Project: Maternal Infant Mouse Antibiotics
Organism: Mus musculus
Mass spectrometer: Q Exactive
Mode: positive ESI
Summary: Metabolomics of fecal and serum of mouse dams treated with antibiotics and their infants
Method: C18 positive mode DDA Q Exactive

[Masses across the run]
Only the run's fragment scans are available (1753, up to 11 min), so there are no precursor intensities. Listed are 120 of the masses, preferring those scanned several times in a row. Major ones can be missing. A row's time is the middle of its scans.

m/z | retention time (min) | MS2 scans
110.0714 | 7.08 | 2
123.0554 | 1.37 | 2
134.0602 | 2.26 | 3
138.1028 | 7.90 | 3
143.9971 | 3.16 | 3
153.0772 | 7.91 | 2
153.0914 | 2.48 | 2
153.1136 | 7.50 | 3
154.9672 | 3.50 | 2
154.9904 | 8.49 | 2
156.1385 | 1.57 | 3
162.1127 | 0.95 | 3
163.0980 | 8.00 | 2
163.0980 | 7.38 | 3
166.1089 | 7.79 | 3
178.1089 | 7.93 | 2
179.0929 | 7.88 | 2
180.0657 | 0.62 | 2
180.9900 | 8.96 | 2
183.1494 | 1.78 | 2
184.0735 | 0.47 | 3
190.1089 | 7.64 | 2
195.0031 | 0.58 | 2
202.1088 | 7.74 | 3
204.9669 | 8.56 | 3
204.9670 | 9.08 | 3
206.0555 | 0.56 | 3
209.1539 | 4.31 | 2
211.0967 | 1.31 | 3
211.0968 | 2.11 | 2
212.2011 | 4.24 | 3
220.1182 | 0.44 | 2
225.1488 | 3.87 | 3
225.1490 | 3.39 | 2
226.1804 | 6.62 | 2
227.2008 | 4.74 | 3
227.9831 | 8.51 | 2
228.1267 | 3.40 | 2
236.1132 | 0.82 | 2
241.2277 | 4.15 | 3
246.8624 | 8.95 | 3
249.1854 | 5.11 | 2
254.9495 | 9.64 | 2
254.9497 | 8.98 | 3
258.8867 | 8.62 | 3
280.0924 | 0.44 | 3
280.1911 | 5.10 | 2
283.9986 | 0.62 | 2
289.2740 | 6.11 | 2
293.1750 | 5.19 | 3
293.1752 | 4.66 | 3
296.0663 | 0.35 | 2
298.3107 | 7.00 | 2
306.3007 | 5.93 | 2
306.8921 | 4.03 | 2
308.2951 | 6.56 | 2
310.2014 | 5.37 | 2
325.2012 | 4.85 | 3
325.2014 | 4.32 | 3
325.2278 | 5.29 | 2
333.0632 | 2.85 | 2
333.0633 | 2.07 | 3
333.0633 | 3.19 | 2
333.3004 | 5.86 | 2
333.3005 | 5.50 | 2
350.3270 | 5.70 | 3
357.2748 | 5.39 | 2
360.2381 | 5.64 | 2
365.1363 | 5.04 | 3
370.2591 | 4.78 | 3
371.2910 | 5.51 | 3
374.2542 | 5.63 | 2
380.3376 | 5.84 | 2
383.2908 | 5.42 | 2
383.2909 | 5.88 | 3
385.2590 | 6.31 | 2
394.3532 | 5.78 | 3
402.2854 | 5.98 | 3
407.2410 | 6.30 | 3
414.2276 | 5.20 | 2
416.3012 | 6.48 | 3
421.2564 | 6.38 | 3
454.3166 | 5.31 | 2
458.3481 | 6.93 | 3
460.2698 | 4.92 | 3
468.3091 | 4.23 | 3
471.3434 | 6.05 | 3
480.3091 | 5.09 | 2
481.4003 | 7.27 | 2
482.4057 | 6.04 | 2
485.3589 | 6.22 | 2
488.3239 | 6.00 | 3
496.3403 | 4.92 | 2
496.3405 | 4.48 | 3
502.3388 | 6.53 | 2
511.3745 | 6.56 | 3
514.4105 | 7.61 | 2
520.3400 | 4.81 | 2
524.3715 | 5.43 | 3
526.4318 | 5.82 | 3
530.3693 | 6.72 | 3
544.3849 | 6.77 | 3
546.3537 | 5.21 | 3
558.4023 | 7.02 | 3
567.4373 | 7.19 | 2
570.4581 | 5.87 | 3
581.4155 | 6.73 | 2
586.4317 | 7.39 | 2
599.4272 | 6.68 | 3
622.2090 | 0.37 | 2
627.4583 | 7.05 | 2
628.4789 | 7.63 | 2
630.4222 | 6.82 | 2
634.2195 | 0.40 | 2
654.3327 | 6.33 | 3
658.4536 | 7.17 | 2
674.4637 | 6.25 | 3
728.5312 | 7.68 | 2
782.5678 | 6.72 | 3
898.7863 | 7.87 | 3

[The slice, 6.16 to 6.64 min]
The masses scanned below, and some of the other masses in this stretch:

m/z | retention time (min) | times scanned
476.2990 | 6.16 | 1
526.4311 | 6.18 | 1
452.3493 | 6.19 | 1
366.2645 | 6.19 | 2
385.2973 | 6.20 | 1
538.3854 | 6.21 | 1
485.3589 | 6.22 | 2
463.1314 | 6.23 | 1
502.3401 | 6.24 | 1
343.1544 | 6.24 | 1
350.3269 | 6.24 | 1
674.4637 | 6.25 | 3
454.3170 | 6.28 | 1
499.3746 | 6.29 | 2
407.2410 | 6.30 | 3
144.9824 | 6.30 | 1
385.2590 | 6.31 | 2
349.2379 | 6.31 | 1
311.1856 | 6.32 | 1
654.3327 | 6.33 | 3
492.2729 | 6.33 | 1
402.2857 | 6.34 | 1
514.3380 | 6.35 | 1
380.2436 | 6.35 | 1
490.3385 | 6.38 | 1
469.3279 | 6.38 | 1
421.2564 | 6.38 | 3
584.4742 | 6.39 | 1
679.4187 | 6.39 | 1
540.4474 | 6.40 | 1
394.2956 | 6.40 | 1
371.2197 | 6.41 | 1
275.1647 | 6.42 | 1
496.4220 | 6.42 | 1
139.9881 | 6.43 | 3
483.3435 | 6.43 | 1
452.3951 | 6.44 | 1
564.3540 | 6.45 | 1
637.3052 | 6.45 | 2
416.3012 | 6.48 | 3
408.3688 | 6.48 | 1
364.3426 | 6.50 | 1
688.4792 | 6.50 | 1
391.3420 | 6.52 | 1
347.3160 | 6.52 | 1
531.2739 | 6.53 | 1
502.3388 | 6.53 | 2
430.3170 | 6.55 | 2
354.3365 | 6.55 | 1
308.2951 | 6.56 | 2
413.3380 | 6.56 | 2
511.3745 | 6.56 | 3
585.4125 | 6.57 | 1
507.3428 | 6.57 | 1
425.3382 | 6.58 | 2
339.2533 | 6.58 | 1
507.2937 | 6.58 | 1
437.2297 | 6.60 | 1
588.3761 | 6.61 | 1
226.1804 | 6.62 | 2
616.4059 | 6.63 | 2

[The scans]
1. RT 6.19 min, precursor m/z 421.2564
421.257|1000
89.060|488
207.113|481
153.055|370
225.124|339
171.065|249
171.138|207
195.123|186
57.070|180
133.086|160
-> The ion is C22H38NaO6+. (p = 0.91). Class: Carboxylic acids and derivatives. Another ion of the same compound would help confirm this.
Peak formulas, by exact mass: m/z 421.257 precursor; m/z 195.123 C8H19O5+; m/z 171.138 C10H19O2+; m/z 171.065 C8H11O4+; m/z 153.055 C8H9O3+; m/z 57.070 C4H9+

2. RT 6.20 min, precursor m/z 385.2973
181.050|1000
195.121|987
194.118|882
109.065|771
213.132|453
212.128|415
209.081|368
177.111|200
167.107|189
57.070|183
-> Fragments with one fitting formula: 167.107 C10H15O2+, 109.065 C7H9O+, 57.070 C4H9+.

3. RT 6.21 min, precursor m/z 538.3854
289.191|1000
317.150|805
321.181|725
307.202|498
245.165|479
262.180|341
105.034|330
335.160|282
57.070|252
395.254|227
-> Fragments with one fitting formula: 57.070 C4H9+. Formula candidates: C29H52N3O6+, score 0.33.

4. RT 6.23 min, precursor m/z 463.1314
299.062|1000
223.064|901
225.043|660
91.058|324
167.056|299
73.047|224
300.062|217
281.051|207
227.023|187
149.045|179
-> No confident match or formula.

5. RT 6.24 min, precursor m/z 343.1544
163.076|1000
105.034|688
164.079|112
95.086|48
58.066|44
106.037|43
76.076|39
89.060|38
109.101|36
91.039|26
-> Tentatively Di(propylene glycol) dibenzoate, CC(COCC(C)OC(=O)c1ccccc1)OC(=O)c1ccccc1 (C20H22O5, [M+H]+). (p = 0.60). Class: Benzene and substituted derivatives.
Peak formulas, by exact mass: m/z 163.076 C10H11O2+; m/z 105.034 C7H5O+; m/z 95.086 C7H11+
Chance of each structure for C20H22O5 [M+H]+: Di(propylene glycol) dibenzoate, CC(COCC(C)OC(=O)c1ccccc1)OC(=O)c1ccccc1 0.60; 2-(2-benzoyloxypropoxy)propyl benzoate, CC(COC(=O)c1ccccc1)OCC(C)OC(=O)c1ccccc1 0.11; 3-(3-benzoyloxypropoxy)propyl benzoate, O=C(OCCCOCCCOC(=O)c1ccccc1)c1ccccc1 0.10; 2-(1-benzoyloxypropan-2-yloxy)propyl benzoate, CC(COC(=O)c1ccccc1)OC(C)COC(=O)c1ccccc1 0.09; none of these 0.10

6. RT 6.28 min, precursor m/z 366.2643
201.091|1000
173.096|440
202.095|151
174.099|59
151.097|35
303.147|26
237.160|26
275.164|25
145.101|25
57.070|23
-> C21H36NO4+; most likely C21H32O4 as [M+NH4]+. No structure assigned. (p = 0.95).
Peak formulas, by exact mass: m/z 201.091 C13H13O2+; m/z 173.096 C12H13O+

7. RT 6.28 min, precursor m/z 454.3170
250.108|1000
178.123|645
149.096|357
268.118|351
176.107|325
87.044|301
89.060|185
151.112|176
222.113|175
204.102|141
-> Tentative composition C25H44NO6+. Another ion of the same compound would help confirm this. (p = 0.69).
Peak formulas, by exact mass: m/z 268.118 C13H18NO5+; m/z 222.113 C12H16NO3+; m/z 204.102 C12H14NO2+; m/z 178.123 C11H16NO+; m/z 176.107 C11H14NO+; m/z 151.112 C10H15O+; m/z 149.096 C10H13O+; m/z 87.044 C4H7O2+

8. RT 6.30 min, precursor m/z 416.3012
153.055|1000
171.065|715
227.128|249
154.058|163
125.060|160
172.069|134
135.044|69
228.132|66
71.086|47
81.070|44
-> The ion is C22H42NO6+. (p = 0.94). Class: Carboxylic acids and derivatives.
Peak formulas, by exact mass: m/z 227.128 C12H19O4+; m/z 171.065 C8H11O4+; m/z 153.055 C8H9O3+; m/z 135.044 C8H7O2+; m/z 125.060 C7H9O2+; m/z 81.070 C6H9+; m/z 71.086 C5H11+

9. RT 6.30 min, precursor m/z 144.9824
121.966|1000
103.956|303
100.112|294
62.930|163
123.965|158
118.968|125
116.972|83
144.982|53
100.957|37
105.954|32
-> Reads as inorganic or metal-containing ion. (p = 0.80)

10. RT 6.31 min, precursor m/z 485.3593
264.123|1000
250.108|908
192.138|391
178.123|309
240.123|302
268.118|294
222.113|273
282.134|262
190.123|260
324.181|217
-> Formula candidates: C26H49N2O6+, score 0.27.

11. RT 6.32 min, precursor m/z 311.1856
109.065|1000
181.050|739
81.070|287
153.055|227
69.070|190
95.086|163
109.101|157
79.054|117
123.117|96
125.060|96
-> C17H27O5+; most likely C17H26O5 as [M+H]+. No structure assigned. (p = 0.85).
Peak formulas, by exact mass: m/z 181.050 C9H9O4+; m/z 153.055 C8H9O3+; m/z 125.060 C7H9O2+; m/z 123.117 C9H15+; m/z 109.101 C8H13+; m/z 109.065 C7H9O+; m/z 95.086 C7H11+; m/z 81.070 C6H9+; m/z 79.054 C6H7+; m/z 69.070 C5H9+
Chance of each structure for C17H26O5 [M+H]+: CC(C)COC(=O)C1=C(C(=O)OCC(C)C)C2(C)CCC1O2 0.10; dibutyl 3-oxatricyclo[3.2.1.02,4]octane-6,7-dicarboxylate, CCCCOC(=O)C1C2CC(C3OC23)C1C(=O)OCCCC 0.05; none of these 0.85

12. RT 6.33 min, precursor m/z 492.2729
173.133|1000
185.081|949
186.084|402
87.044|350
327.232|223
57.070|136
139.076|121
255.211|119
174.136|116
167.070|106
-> Fragments with one fitting formula: 173.133 C13H17+, 167.070 C9H11O3+, 139.076 C8H11O2+, 87.044 C4H7O2+, 57.070 C4H9+.

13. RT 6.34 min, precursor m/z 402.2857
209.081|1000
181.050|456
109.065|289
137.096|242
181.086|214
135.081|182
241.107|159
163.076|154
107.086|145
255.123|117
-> C21H40NO6+; most likely C21H36O6 as [M+NH4]+. No structure assigned. This scan alone may not settle the call. (p = 0.91).
Peak formulas, by exact mass: m/z 209.081 C11H13O4+; m/z 181.086 C10H13O3+; m/z 181.050 C9H9O4+; m/z 163.076 C10H11O2+; m/z 137.096 C9H13O+; m/z 135.081 C9H11O+; m/z 109.065 C7H9O+; m/z 107.086 C8H11+
Chance of each structure for C21H36O6 [M+NH4]+: tributyl cyclohexane-1,2,4-tricarboxylate, CCCCOC(=O)C1CCC(C(=O)OCCCC)C(C(=O)OCCCC)C1 0.20; tributyl cyclohexane-1,2,3-tricarboxylate, CCCCOC(=O)C1CCCC(C(=O)OCCCC)C1C(=O)OCCCC 0.12; tributyl cyclohexane-1,3,5-tricarboxylate, CCCCOC(=O)C1CC(C(=O)OCCCC)CC(C(=O)OCCCC)C1 0.10; tris(2-methylpropyl) cyclohexane-1,2,3-tricarboxylate, CC(C)COC(=O)C1CCCC(C(=O)OCC(C)C)C1C(=O)OCC(C)C 0.08; tris(2-methylpropyl) cyclohexane-1,3,5-tricarboxylate, CC(C)COC(=O)C1CC(C(=O)OCC(C)C)CC(C(=O)OCC(C)C)C1 0.06; none of these 0.44

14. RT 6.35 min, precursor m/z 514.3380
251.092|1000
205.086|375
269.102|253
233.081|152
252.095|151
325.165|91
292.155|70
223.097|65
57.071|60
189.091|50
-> Tentative composition C27H48NO8+. This spectrum alone may not be enough to confirm it. (p = 0.57).
Peak formulas, by exact mass: m/z 325.165 C17H25O6+; m/z 269.102 C13H17O6+; m/z 251.092 C13H15O5+; m/z 233.081 C13H13O4+; m/z 223.097 C12H15O4+; m/z 205.086 C12H13O3+; m/z 189.091 C12H13O2+; m/z 57.071 C4H9+

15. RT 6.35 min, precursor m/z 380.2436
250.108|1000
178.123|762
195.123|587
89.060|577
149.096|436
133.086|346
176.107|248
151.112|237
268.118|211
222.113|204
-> C21H34NO5+; most likely C21H33NO5 as [M+H]+. No structure assigned. (p = 0.82).
Peak formulas, by exact mass: m/z 268.118 C13H18NO5+; m/z 250.108 C13H16NO4+; m/z 222.113 C12H16NO3+; m/z 195.123 C8H19O5+; m/z 178.123 C11H16NO+; m/z 176.107 C11H14NO+; m/z 151.112 C10H15O+; m/z 149.096 C10H13O+

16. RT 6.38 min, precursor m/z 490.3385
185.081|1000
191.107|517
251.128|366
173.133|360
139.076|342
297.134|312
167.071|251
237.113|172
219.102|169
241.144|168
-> C25H48NO8+; most likely C25H44O8 as [M+NH4]+. No structure assigned. (p = 0.77).
Peak formulas, by exact mass: m/z 251.128 C14H19O4+; m/z 241.144 C13H21O4+; m/z 237.113 C13H17O4+; m/z 219.102 C13H15O3+; m/z 191.107 C12H15O2+; m/z 185.081 C9H13O4+; m/z 173.133 C13H17+; m/z 167.071 C9H11O3+; m/z 139.076 C8H11O2+

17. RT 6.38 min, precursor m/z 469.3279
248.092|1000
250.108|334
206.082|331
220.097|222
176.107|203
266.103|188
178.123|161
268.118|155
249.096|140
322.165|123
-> Tentative composition C28H46NaO4+. This scan alone may not settle the call. Much of the strong signal is not assigned to this ion.

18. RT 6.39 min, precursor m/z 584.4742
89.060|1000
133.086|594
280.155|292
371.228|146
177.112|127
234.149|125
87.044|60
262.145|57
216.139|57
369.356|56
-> Tentatively CCCCCCCCCCCCCCOCCOCCOCCOCCOCCOCCOCCOCCO or a related isomer (C30H62O9, [M+NH4]+). (p = 0.51). Class: Organooxygen compounds.
Peak formulas, by exact mass: m/z 371.228 C16H35O9+; m/z 234.149 C14H20NO2+; m/z 216.139 C14H18NO+; m/z 177.112 C8H17O4+; m/z 133.086 C6H13O3+; m/z 89.060 C4H9O2+; m/z 87.044 C4H7O2+
Chance of each structure for C30H62O9 [M+NH4]+: CCCCCCCCCCCCCCOCCOCCOCCOCCOCCOCCOCCOCCO 0.35; CCCCCCCCCCCCC(C)OCCOCCOCCOCCOCCOCCOCCOCCO (in silico) 0.03; none of these 0.62

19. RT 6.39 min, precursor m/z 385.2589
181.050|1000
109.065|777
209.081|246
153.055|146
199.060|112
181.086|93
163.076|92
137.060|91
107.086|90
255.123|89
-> Comes out with scan 13, and the two masses fit one molecule, C21H36O6, as [M+NH4]+ there and [M+H]+ here. The ion is then C21H37O6+.
Peak formulas, by exact mass: m/z 255.123 C13H19O5+; m/z 209.081 C11H13O4+; m/z 199.060 C9H11O5+; m/z 181.086 C10H13O3+; m/z 181.050 C9H9O4+; m/z 163.076 C10H11O2+; m/z 153.055 C8H9O3+; m/z 137.060 C8H9O2+; m/z 109.065 C7H9O+; m/z 107.086 C8H11+
Chance of each structure for C21H36O6 [M+H]+: tributyl cyclohexane-1,2,3-tricarboxylate, CCCCOC(=O)C1CCCC(C(=O)OCCCC)C1C(=O)OCCCC 0.05; tributyl cyclohexane-1,2,4-tricarboxylate, CCCCOC(=O)C1CCC(C(=O)OCCCC)C(C(=O)OCCCC)C1 0.04; tributyl cyclohexane-1,3,5-tricarboxylate, CCCCOC(=O)C1CC(C(=O)OCCCC)CC(C(=O)OCCCC)C1 0.03; none of these 0.88

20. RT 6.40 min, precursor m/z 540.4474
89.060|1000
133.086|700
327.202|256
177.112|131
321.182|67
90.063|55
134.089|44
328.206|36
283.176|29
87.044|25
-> Tentatively CCCCCCCCCCCCCCOCCOCCOCCOCCOCCOCCOCCO or a related isomer (C28H58O8, [M+NH4]+). (p = 0.59). Class: Organooxygen compounds.
Peak formulas, by exact mass: m/z 327.202 C14H31O8+

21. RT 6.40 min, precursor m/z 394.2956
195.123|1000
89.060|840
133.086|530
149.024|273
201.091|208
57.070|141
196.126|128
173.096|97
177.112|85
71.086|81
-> Fragments with one fitting formula: 133.086 C6H13O3+, 89.060 C4H9O2+, 71.086 C5H11+. Commonly read as 133.086 (polyethylene glycol unit), 89.060 (polyethylene glycol unit), though other structures fit.

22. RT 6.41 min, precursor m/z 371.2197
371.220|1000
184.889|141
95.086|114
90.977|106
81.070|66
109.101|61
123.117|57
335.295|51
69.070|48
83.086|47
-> C21H32NaO4+; most likely C21H32O4 as [M+Na]+. No structure assigned. Another ion of the same compound would help confirm this. (p = 0.82).
Peak formulas, by exact mass: m/z 371.220 precursor; m/z 123.117 C9H15+; m/z 109.101 C8H13+; m/z 95.086 C7H11+; m/z 83.086 C6H11+; m/z 81.070 C6H9+; m/z 69.070 C5H9+

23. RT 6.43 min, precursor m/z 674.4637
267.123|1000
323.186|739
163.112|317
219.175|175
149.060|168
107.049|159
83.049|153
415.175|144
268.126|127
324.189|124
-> Likely CC(C)(C)c1cc(CCC(=O)OCC(CO)(CO)COC(=O)CCc2cc(C(C)(C)C)c(O)c(C(C)(C)C)c2)cc(C(C)(C)C)c1O (C39H60O8, [M+NH4]+). (p = 0.76). Class: Benzene and substituted derivatives.
Peak formulas, by exact mass: m/z 323.186 C18H27O5+; m/z 267.123 C14H19O5+; m/z 219.175 C15H23O+ from *Cc1cc(C(C)(C)C)c(O)c(C(C)(C)C)c1; m/z 163.112 C11H15O+; m/z 149.060 C9H9O2+; m/z 107.049 C7H7O+ hydroxybenzyl; m/z 83.049 C5H7O+
Chance of each structure for C39H60O8 [M+NH4]+: CC(C)(C)c1cc(CCC(=O)OCC(CO)(CO)COC(=O)CCc2cc(C(C)(C)C)c(O)c(C(C)(C)C)c2)cc(C(C)(C)C)c1O 0.76; none of these 0.24

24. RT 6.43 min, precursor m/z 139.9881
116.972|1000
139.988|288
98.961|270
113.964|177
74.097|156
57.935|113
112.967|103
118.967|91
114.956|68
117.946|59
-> Reads as inorganic or metal-containing ion. (p = 0.80)

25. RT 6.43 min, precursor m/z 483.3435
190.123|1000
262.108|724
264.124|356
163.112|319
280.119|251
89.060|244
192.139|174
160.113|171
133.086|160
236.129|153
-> Fragments with one fitting formula: 163.112 C11H15O+, 160.113 C11H14N+, 133.086 C6H13O3+, 89.060 C4H9O2+. Commonly read as 133.086 (polyethylene glycol unit), 89.060 (polyethylene glycol unit), though other structures fit. Formula candidates: C26H47N2O6+, score 0.45.

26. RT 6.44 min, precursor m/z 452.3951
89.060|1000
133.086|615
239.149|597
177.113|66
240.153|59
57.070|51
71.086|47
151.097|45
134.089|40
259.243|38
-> [M+NH4]+ of C24H50O6; probably CCCCCCCCCCCCCCOCCOCCOCCOCCOCCO or a near isomer. (p = 0.74). Class: Organooxygen compounds.
Peak formulas, by exact mass: m/z 239.149 C10H23O6+; m/z 151.097 C6H15O4+; m/z 71.086 C5H11+; m/z 57.070 C4H9+

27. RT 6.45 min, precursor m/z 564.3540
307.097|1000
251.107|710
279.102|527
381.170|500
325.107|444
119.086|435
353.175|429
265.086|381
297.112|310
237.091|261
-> Fragments with one fitting formula: 119.086 C9H11+.

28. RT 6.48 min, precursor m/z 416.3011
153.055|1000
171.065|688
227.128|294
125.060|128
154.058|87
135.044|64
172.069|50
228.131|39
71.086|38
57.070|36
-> The ion is C22H42NO6+. (p = 0.94). Class: Carboxylic acids and derivatives.
Peak formulas, by exact mass: m/z 227.128 C12H19O4+; m/z 171.065 C8H11O4+; m/z 153.055 C8H9O3+; m/z 135.044 C8H7O2+; m/z 125.060 C7H9O2+

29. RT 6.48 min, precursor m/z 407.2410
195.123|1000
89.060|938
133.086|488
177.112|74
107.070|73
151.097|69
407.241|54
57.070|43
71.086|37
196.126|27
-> Comes out with scan 13, and together they fit one molecule, C21H36O6, as [M+NH4]+ there and [M+Na]+ here. So this ion is probably C21H36NaO6+.
Peak formulas, by exact mass: m/z 407.241 precursor; m/z 195.123 C8H19O5+; m/z 151.097 C6H15O4+; m/z 107.070 C4H11O3+; m/z 57.070 C4H9+

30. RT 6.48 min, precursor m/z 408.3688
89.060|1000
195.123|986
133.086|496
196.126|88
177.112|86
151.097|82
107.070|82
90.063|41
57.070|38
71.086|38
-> Tentatively 2-[2-[2-(2-tetradecoxyethoxy)ethoxy]ethoxy]ethanol, CCCCCCCCCCCCCCOCCOCCOCCOCCO or a related isomer (C22H46O5, [M+NH4]+). (p = 0.64). Class: Organooxygen compounds.
Peak formulas, by exact mass: m/z 195.123 C8H19O5+; m/z 151.097 C6H15O4+; m/z 107.070 C4H11O3+

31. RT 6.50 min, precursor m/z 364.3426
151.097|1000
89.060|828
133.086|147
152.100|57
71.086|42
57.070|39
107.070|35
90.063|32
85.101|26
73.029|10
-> Tentatively 2-[2-(2-tetradecoxyethoxy)ethoxy]ethanol, CCCCCCCCCCCCCCOCCOCCOCCO or a related isomer (C20H42O4, [M+NH4]+). (p = 0.59). Class: Organooxygen compounds.
Peak formulas, by exact mass: m/z 151.097 C6H15O4+; m/z 71.086 C5H11+

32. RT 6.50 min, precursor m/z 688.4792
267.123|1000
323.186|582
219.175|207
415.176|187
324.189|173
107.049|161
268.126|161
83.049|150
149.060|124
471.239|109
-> Tentative composition C40H66NO8+. (p = 0.73).
Peak formulas, by exact mass: m/z 323.186 C18H27O5+; m/z 267.123 C14H19O5+; m/z 219.175 C15H23O+; m/z 149.060 C9H9O2+; m/z 107.049 C7H7O+; m/z 83.049 C5H7O+

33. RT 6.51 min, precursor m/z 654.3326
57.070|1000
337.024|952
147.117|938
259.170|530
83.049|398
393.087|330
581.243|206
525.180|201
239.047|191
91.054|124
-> C33H54NO8P2+; most likely C33H50O8P2 as [M+NH4]+. No structure assigned. (p = 0.75).
Peak formulas, by exact mass: m/z 581.243 C29H43O8P2+ (loss of C4H11N); m/z 525.180 C25H35O8P2+; m/z 393.087 C15H23O8P2+; m/z 337.024 C11H15O8P2+; m/z 259.170 C17H23O2+; m/z 239.047 C11H12O4P+; m/z 147.117 C11H15+; m/z 91.054 C7H7+; m/z 83.049 C5H7O+; m/z 57.070 C4H9+
Chance of each structure for C33H50O8P2 [M+NH4]+: CC(C)(C)c1ccc(OP2(=O)OCC3(CO2)COP(=O)(Oc2ccc(C(C)(C)C)cc2C(C)(C)C)OC3)c(C(C)(C)C)c1 0.39; none of these 0.61

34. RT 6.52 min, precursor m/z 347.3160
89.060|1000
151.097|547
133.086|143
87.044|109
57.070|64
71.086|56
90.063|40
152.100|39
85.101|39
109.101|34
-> Comes out with scan 31, and the two masses fit one molecule, C20H42O4, as [M+NH4]+ there and [M+H]+ here. [M+H]+ of C20H42O4; probably 2-[2-(2-tetradecoxyethoxy)ethoxy]ethanol, CCCCCCCCCCCCCCOCCOCCOCCO or a near isomer. (p = 0.72). Class: Organooxygen compounds.
Peak formulas, by exact mass: m/z 151.097 C6H15O4+; m/z 87.044 C4H7O2+; m/z 71.086 C5H11+; m/z 57.070 C4H9+

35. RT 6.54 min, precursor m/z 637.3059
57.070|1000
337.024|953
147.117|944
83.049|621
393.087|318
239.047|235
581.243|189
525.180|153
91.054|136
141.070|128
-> Tentative composition C33H51O8P2+. (p = 0.66).
Peak formulas, by exact mass: m/z 581.243 C29H43O8P2+ (loss of C4H8); m/z 525.180 C25H35O8P2+; m/z 393.087 C15H23O8P2+; m/z 337.024 C11H15O8P2+; m/z 239.047 C11H12O4P+; m/z 147.117 C11H15+; m/z 141.070 C11H9+; m/z 91.054 C7H7+; m/z 83.049 C5H7O+; m/z 57.070 C4H9+
Chance of each structure for C33H50O8P2 [M+H]+: CC(C)(C)c1ccc(OP2(=O)OCC3(CO2)COP(=O)(Oc2ccc(C(C)(C)C)cc2C(C)(C)C)OC3)c(C(C)(C)C)c1 0.49; none of these 0.51

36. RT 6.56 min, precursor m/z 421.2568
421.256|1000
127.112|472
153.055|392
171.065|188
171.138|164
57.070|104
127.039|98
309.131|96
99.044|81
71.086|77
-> C22H38NaO6+; most likely C22H38O6 as [M+Na]+. No structure assigned. This scan alone may not settle the call. (p = 0.72).
Peak formulas, by exact mass: m/z 421.256 precursor; m/z 309.131 C14H22NaO6+; m/z 171.138 C10H19O2+; m/z 171.065 C8H11O4+; m/z 153.055 C8H9O3+; m/z 127.112 C8H15O+; m/z 127.039 C6H7O3+; m/z 99.044 C5H7O2+; m/z 71.086 C5H11+; m/z 57.070 C4H9+

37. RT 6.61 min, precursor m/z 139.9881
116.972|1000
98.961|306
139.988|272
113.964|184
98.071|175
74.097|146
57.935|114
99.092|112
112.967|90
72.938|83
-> Reads as inorganic or metal-containing ion. (p = 0.80)

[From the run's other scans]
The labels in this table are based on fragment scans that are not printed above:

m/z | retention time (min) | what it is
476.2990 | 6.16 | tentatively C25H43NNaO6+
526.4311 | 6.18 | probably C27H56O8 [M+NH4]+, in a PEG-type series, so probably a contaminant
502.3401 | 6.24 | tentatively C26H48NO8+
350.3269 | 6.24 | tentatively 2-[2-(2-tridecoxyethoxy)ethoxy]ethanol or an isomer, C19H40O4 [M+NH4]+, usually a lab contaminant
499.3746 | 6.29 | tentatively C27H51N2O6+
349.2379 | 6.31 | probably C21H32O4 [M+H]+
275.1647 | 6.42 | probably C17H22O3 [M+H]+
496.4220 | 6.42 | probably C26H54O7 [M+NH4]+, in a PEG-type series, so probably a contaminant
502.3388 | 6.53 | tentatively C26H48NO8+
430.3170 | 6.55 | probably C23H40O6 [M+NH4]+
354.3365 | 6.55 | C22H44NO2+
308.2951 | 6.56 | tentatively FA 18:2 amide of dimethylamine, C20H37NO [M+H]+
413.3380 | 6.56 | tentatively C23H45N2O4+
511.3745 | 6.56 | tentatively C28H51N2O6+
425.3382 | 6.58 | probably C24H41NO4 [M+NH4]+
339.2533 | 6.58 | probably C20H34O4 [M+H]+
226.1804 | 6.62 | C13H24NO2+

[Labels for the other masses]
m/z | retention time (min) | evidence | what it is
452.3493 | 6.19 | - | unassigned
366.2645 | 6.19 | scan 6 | probably C21H32O4 [M+NH4]+
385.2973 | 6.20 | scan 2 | unassigned
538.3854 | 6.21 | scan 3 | unassigned
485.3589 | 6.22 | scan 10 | unassigned
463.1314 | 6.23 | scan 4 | unassigned
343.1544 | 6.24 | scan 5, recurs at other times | tentatively Di(propylene glycol) dibenzoate, C20H22O5 [M+H]+, usually a lab contaminant (perhaps background, or a peak's tail)
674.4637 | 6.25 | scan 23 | likely CC(C)(C)c1cc(CCC(=O)OCC(CO)(CO)COC(=O)CCc2cc(C(C)(C)C)c(O)c(C(C)(C)C)c2)cc(C(C)(C)C)c1O, C39H60O8 [M+NH4]+, usually a lab contaminant
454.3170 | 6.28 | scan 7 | tentatively C25H44NO6+
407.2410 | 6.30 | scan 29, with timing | probably [M+Na]+ of the molecule that gives 385.2590 (C21H36O6)
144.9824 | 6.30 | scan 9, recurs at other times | probably an inorganic or metal-containing ion (perhaps background, or a peak's tail)
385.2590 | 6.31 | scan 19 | probably C21H36O6 [M+H]+
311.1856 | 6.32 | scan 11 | probably C17H26O5 [M+H]+
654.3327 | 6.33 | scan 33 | probably C33H50O8P2 [M+NH4]+
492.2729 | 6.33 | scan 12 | unassigned
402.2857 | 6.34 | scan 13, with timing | probably [M+NH4]+ of the molecule that gives 385.2590 (C21H36O6)
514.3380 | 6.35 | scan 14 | tentatively C27H48NO8+
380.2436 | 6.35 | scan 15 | probably C21H33NO5 [M+H]+
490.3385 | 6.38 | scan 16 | probably C25H44O8 [M+NH4]+
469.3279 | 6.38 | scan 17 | tentatively C28H46NaO4+ (the spectrum may be mixed)
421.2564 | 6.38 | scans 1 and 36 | probably C22H38O6 [M+Na]+
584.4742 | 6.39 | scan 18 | tentatively CCCCCCCCCCCCCCOCCOCCOCCOCCOCCOCCOCCOCCO or an isomer, C30H62O9 [M+NH4]+, usually a lab contaminant
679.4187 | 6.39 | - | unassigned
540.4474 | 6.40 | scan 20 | tentatively CCCCCCCCCCCCCCOCCOCCOCCOCCOCCOCCOCCO or an isomer, C28H58O8 [M+NH4]+, usually a lab contaminant
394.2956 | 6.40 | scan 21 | unassigned
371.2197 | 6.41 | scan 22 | probably C21H32O4 [M+Na]+
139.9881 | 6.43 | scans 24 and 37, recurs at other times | probably an inorganic or metal-containing ion (perhaps background, or a peak's tail)
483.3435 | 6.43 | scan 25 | unassigned
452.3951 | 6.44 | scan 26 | likely CCCCCCCCCCCCCCOCCOCCOCCOCCOCCO or an isomer, C24H50O6 [M+NH4]+, usually a lab contaminant
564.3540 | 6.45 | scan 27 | unassigned
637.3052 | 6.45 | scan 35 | tentatively C33H51O8P2+
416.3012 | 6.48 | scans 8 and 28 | C22H42NO6+
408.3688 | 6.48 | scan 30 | tentatively 2-[2-[2-(2-tetradecoxyethoxy)ethoxy]ethoxy]ethanol or an isomer, C22H46O5 [M+NH4]+, usually a lab contaminant
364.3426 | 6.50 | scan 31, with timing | probably [M+NH4]+ of the molecule that gives 347.3160 (likely 2-[2-(2-tetradecoxyethoxy)ethoxy]ethanol or an isomer), usually a lab contaminant
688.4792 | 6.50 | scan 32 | tentatively C40H66NO8+
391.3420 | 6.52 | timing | probably [M+H]+ of the molecule that gives 408.3688 (C22H46O5), usually a lab contaminant
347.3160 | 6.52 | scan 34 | likely 2-[2-(2-tetradecoxyethoxy)ethoxy]ethanol or an isomer, C20H42O4 [M+H]+, usually a lab contaminant
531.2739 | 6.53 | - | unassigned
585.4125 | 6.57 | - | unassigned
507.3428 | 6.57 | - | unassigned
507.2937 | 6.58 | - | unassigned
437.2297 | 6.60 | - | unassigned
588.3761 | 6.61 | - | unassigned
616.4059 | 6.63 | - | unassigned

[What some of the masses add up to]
- At 6.31 min, 3 masses probably come from one molecule, C21H36O6: 385.2590 [M+H]+, 407.2410 [M+Na]+ and 402.2857 [M+NH4]+.
- At 6.48 min, 2 masses probably come from one molecule, tentatively 2-[2-[2-(2-tetradecoxyethoxy)ethoxy]ethoxy]ethanol or an isomer (C22H46O5), usually a lab contaminant: 408.3688 [M+NH4]+ and 391.3420 [M+H]+.
- At 6.52 min, 2 masses probably come from one molecule, likely 2-[2-(2-tetradecoxyethoxy)ethoxy]ethanol or an isomer (C20H42O4), usually a lab contaminant: 347.3160 [M+H]+ and 364.3426 [M+NH4]+.